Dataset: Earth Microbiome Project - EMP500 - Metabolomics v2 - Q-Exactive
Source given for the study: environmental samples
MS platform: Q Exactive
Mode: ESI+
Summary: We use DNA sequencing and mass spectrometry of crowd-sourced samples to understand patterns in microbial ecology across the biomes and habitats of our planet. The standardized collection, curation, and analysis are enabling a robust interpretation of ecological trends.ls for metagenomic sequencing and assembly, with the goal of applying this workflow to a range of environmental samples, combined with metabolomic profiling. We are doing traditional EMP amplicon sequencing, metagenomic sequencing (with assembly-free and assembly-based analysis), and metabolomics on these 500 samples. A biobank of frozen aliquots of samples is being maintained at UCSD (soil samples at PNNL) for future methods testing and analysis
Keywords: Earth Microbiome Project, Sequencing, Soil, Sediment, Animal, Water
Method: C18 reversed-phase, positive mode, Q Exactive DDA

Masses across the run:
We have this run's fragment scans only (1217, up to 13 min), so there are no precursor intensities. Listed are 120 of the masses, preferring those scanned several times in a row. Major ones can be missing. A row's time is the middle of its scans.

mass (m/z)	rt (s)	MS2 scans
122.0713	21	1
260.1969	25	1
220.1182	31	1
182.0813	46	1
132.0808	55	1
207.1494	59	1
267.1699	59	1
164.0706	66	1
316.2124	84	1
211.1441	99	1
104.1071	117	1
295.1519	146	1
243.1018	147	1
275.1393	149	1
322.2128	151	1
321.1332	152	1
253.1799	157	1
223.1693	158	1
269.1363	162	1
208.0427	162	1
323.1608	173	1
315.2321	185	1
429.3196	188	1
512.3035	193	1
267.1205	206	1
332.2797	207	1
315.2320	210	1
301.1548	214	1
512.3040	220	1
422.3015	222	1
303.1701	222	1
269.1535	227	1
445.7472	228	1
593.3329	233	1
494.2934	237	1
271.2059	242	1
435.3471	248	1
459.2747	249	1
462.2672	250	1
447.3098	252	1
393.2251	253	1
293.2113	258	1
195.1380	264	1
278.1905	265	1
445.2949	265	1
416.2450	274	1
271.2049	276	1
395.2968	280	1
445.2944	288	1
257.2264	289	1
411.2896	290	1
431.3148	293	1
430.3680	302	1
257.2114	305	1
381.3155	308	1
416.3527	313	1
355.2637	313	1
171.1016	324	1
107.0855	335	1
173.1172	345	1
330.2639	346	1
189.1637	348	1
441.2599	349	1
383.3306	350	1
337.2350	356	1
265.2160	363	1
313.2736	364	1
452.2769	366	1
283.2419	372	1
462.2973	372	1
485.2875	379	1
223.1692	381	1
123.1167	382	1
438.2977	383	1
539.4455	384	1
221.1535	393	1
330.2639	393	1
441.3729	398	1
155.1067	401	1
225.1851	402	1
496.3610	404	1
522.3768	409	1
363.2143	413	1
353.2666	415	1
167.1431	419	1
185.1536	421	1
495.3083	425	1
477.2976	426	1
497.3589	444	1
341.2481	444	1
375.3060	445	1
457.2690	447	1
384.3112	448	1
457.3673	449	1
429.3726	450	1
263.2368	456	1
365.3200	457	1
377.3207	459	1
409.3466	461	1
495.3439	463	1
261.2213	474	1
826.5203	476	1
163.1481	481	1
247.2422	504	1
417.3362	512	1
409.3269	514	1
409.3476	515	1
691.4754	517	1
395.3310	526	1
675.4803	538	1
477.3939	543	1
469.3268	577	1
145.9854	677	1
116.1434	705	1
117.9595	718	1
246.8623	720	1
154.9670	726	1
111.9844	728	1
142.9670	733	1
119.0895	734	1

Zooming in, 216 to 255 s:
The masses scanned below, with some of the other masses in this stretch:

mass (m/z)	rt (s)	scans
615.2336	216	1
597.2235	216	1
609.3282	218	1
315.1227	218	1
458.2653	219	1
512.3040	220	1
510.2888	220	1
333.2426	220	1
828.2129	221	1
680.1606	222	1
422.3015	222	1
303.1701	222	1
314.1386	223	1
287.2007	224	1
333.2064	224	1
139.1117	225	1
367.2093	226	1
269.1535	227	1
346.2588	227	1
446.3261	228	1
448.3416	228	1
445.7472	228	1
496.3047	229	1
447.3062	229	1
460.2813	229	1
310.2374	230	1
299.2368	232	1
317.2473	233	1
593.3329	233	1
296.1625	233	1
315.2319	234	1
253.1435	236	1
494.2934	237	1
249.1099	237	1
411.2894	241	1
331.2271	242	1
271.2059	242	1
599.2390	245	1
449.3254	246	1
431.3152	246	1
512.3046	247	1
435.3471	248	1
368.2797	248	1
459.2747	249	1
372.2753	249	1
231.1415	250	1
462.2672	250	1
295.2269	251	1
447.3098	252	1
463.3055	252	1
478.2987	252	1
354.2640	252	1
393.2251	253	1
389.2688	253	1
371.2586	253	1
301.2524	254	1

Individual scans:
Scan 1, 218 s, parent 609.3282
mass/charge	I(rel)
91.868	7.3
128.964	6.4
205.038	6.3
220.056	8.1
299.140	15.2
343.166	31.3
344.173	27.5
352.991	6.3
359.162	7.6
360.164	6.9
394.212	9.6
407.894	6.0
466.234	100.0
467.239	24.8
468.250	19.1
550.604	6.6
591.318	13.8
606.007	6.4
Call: Fragment formulas: 468.250 C26H34N3O5+, 466.234 C26H32N3O5+, 343.166 C19H23N2O4+. Likely formula C33H44N4O7 ([M+H]+, ion C33H45N4O7+). Estimated probability 0.97.

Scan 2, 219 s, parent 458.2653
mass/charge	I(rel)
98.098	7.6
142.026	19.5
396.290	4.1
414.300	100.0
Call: Composition C25H36N3O5+; not identified further. This scan alone may not settle the call.

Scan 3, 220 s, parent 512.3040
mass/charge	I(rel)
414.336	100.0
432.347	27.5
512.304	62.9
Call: Tentative composition C27H46NO6S+. Estimated probability 0.89.

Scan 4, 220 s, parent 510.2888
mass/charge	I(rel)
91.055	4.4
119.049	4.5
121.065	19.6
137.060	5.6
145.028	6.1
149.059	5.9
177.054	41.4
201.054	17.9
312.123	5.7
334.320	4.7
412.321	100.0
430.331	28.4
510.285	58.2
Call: Tentative composition C27H44NO6S+. This scan alone may not settle the call. Estimated probability 0.86.

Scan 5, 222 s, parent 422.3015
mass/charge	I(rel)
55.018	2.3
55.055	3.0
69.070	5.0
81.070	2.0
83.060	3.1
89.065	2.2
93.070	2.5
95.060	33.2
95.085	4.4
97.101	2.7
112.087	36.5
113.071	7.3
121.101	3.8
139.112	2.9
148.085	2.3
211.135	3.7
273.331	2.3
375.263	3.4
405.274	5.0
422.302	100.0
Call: Fragments: 405.274 C23H37N2O4+, 113.071 C5H9N2O+, 112.087 C5H10N3+, 95.085 C7H11+, 95.060 C5H7N2+, 69.070 C5H9+. Composition C23H40N3O4+; not identified further. Estimated probability 0.97.

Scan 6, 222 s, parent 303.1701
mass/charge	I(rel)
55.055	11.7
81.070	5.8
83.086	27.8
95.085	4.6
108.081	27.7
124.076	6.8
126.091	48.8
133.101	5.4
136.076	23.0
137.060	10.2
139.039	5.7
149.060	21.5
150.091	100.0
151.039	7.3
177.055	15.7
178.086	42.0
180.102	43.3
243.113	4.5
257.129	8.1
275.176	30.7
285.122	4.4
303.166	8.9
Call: Composition C17H23N2O3+; not identified further. Estimated probability 0.99.

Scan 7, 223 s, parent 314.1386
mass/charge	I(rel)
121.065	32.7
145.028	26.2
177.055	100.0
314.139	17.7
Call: Composition C18H20NO4+; not identified further. Estimated probability 1.00.

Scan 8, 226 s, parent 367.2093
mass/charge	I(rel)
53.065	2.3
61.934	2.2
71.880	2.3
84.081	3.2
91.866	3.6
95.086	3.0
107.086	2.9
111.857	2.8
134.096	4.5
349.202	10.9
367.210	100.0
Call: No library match. No confident formula. By mass alone: 134.096 C9H12N+, 107.086 C8H11+, 95.086 C7H11+, 84.081 C5H10N+.

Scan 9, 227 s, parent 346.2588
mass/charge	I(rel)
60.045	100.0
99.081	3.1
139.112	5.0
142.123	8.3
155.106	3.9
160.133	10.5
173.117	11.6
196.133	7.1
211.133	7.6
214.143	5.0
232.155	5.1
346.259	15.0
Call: Tentative composition C18H36NO5+. This scan alone may not settle the call. Estimated probability 0.81.

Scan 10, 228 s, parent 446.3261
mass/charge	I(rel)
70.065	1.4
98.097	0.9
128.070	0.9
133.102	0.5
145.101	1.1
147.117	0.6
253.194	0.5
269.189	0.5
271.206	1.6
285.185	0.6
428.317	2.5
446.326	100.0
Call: Composition C27H44NO4+; not identified further. Estimated probability 0.99. Likely class: Steroids and steroid derivatives.

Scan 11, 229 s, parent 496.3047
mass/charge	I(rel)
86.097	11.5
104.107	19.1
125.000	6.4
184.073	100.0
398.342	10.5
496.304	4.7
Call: [M+H]+ of PC 15:0, C23H46NO8P. Estimated probability 0.94.

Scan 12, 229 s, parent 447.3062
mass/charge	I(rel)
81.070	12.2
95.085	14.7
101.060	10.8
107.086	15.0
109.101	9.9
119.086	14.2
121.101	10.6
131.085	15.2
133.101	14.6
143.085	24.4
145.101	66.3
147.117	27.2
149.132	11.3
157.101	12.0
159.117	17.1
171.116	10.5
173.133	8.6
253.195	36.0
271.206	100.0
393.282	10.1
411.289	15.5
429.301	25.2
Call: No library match. Candidate ion formulas, none certain: C22H43N2O7+, score 0.40. By mass alone: 159.117 C12H15+, 147.117 C11H15+, 145.101 C11H13+, 143.085 C11H11+, 131.085 C10H11+.

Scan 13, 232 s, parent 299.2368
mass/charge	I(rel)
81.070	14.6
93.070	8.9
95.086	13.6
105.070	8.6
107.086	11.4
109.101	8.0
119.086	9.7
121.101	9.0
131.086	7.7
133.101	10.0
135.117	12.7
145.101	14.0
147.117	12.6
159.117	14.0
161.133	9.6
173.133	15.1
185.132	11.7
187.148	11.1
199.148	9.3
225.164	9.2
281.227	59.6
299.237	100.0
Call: Assigned product ions: 281.227 C21H29+, 173.133 C13H17+, 159.117 C12H15+, 81.070 C6H9+. Composition C21H31O+; not identified further. Estimated probability 1.00.

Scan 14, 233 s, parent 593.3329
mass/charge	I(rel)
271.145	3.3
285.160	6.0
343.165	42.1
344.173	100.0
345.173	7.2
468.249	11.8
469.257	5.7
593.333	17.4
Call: Likely formula C33H44N4O6 ([M+H]+, ion C33H45N4O6+). Estimated probability 0.74. Likely class: Tetrapyrroles and derivatives.
Candidates for C33H44N4O6 [M+H]+, with the chance of each:
16% CCC1=C(C)C(Cc2[nH]c(C=C3N=C(CC4NC(=O)C(C)C4CC)C(C)=C3CCC(=O)O)c(CCC(=O)O)c2C)NC1=O (in silico)
84% other

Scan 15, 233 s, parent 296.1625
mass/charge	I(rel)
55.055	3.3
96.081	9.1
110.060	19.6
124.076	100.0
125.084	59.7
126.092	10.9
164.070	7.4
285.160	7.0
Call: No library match. Candidate ion formulas, none certain: C12H27NO5P+, score 0.53. The first would be C12H26NO5P as [M+H]+. By mass alone: 124.076 C7H10NO+, 110.060 C6H8NO+, 96.081 C6H10N+.

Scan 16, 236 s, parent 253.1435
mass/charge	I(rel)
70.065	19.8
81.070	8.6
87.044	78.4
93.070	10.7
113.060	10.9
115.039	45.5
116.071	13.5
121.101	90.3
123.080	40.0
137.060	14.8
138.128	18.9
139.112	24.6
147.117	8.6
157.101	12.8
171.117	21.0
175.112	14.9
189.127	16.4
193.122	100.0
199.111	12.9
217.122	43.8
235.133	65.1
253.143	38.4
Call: Peaks explained: 235.133 C14H19O3+, 193.122 C12H17O2+, 115.039 C5H7O3+, 87.044 C4H7O2+. C14H21O4+ fits the precursor's mass; [M+H]+ of C14H20O4. Structure not assigned.

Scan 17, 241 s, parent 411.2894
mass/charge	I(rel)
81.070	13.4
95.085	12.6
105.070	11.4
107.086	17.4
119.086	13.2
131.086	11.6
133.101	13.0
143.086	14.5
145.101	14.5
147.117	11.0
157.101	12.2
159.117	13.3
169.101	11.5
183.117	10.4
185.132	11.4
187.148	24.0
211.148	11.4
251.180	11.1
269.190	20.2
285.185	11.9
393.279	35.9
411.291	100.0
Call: Peaks explained: 393.279 C27H37O2+, 269.190 C19H25O+, 187.148 C14H19+, 107.086 C8H11+. Composition C27H39O3+; not identified further. Estimated probability 1.00.

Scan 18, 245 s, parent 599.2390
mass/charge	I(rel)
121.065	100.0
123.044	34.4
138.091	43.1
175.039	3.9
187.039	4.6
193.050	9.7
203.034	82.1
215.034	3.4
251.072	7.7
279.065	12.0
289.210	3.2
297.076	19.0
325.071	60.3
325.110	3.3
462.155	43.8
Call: Likely formula C34H34N2O8 ([M+H]+, ion C34H35N2O8+). Estimated probability 0.98.
Candidates for C34H34N2O8 [M+H]+, with the chance of each:
16% O=C(NCCc1ccc(O)cc1)C(=Cc1ccc(O)c(O)c1)C(Cc1ccc(O)c(O)c1)C(=O)NCCc1ccc(O)cc1 (in silico)
4% O=C(NCCc1ccc(O)cc1)C1Cc2cc(O)c(O)cc2C(c2ccc(O)c(O)c2)C1C(=O)NCCc1ccc(O)cc1 (in silico)
80% other

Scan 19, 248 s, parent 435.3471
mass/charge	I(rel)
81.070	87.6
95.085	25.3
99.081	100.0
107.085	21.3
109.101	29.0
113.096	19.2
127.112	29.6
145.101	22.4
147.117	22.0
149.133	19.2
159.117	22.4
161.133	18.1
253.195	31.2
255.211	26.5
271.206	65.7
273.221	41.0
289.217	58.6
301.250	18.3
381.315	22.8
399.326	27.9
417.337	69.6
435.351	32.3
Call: Fragment formulas: 99.081 C6H11O+, 81.070 C6H9+. Likely formula C27H46O4 ([M+H]+, ion C27H47O4+). Estimated probability 0.82.

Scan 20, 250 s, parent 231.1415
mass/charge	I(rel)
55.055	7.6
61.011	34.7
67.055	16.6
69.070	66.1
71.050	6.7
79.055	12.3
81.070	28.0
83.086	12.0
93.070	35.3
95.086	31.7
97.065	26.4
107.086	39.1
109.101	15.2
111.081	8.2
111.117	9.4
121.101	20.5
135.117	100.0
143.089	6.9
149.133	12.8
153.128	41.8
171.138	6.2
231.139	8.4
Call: Composition C12H23O2S+; not identified further. Estimated probability 0.99.

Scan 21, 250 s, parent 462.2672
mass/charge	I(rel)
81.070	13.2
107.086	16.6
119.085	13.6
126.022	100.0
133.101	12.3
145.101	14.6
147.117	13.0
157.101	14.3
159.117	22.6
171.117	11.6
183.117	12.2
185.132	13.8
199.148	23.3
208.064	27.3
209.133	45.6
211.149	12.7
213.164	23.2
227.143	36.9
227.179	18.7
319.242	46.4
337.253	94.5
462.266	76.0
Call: Tentative composition C26H40NO4S+. Estimated probability 0.64.

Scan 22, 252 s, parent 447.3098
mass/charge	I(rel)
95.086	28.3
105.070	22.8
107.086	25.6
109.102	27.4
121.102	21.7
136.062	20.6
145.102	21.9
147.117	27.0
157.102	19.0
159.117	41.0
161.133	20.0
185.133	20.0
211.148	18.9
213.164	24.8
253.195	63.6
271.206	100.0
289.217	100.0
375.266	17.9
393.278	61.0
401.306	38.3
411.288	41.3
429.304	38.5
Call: Composition C27H43O5+; not identified further. Estimated probability 1.00.

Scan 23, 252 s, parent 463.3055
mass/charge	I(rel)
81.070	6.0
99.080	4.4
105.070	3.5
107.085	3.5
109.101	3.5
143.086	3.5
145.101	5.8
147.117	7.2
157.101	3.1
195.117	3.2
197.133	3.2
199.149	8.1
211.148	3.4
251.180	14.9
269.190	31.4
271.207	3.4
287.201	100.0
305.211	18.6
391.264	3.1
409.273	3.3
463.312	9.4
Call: Fragments: 305.211 C19H29O3+, 287.201 C19H27O2+, 269.190 C19H25O+, 251.180 C19H23+. Composition C27H43O6+; not identified further. Estimated probability 1.00.

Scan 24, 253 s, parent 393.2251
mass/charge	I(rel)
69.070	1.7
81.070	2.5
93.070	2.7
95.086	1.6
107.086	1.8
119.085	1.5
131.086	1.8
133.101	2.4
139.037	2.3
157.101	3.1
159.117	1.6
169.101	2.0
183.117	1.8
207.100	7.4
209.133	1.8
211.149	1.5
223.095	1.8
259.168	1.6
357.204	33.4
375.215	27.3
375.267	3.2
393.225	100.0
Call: Peaks explained: 375.215 C20H32NaO5+, 157.101 C12H13+. Likely formula C20H34O6 ([M+Na]+, ion C20H34NaO6+). Estimated probability 0.98.

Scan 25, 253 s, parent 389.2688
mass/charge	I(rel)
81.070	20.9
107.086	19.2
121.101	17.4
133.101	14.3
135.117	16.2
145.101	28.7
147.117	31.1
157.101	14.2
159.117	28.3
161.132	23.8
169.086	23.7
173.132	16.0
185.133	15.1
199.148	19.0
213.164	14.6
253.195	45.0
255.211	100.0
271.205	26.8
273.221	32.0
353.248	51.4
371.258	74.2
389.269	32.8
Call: Peaks explained: 371.258 C24H35O3+, 353.248 C24H33O2+, 255.211 C19H27+, 253.195 C19H25+. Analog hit: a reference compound | CC(C(O)CC(=O)O)C1CCC2C3C(O)CC4CC(O)CCC4(C)C3CCC12C | [M+H-H2O]+ | delta -2.0157 | -H2. Ion formula C24H37O4+. The scaffold is a hypothesis.

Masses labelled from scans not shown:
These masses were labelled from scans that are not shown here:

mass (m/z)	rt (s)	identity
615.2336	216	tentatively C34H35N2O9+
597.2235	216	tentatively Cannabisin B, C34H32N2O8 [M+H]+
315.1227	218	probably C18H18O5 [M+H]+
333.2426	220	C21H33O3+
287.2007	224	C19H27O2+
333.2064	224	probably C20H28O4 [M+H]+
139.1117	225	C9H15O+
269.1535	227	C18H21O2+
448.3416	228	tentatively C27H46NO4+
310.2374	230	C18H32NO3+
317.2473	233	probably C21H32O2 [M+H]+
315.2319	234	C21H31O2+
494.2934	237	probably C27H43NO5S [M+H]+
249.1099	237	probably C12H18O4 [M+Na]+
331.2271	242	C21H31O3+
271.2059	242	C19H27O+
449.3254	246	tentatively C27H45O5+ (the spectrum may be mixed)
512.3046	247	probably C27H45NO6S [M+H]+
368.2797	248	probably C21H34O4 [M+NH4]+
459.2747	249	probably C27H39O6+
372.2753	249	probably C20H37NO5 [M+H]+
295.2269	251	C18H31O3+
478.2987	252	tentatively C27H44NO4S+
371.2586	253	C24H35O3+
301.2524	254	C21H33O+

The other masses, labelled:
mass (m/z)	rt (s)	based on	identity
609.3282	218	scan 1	probably C33H44N4O7 [M+H]+
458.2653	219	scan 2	probably C25H36N3O5+
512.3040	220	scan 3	tentatively C27H46NO6S+
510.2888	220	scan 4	tentatively C27H44NO6S+
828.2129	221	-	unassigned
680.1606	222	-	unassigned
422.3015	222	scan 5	C23H40N3O4+
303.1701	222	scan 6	C17H23N2O3+
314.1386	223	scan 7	C18H20NO4+
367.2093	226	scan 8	unassigned
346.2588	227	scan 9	tentatively C18H36NO5+
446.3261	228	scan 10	C27H44NO4+
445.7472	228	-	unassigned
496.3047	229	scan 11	PC 15:0, C23H46NO8P [M+H]+
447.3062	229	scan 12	unassigned
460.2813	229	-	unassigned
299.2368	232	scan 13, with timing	probably [M+H-H2O]+ of the molecule that gives 317.2473 (C21H32O2)
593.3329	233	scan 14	probably C33H44N4O6 [M+H]+
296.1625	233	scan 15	unassigned
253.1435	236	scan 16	probably C14H20O4 [M+H]+
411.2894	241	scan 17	C27H39O3+
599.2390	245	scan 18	probably C34H34N2O8 [M+H]+
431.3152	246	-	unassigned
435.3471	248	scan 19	probably C27H46O4 [M+H]+
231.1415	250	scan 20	C12H23O2S+
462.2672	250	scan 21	tentatively C26H40NO4S+
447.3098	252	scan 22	C27H43O5+
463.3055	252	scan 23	C27H43O6+
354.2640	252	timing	probably [M+H-H2O]+ of the molecule that gives 372.2753 (C20H37NO5)
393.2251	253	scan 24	probably C20H34O6 [M+Na]+
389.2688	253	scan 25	C24H37O4+

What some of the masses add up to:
- At 233 s, 2 masses probably come from one molecule, C21H32O2: 317.2473 [M+H]+ and 299.2368 [M+H-H2O]+.
- At 249 s, 2 masses probably come from one molecule, C20H37NO5: 372.2753 [M+H]+ and 354.2640 [M+H-H2O]+.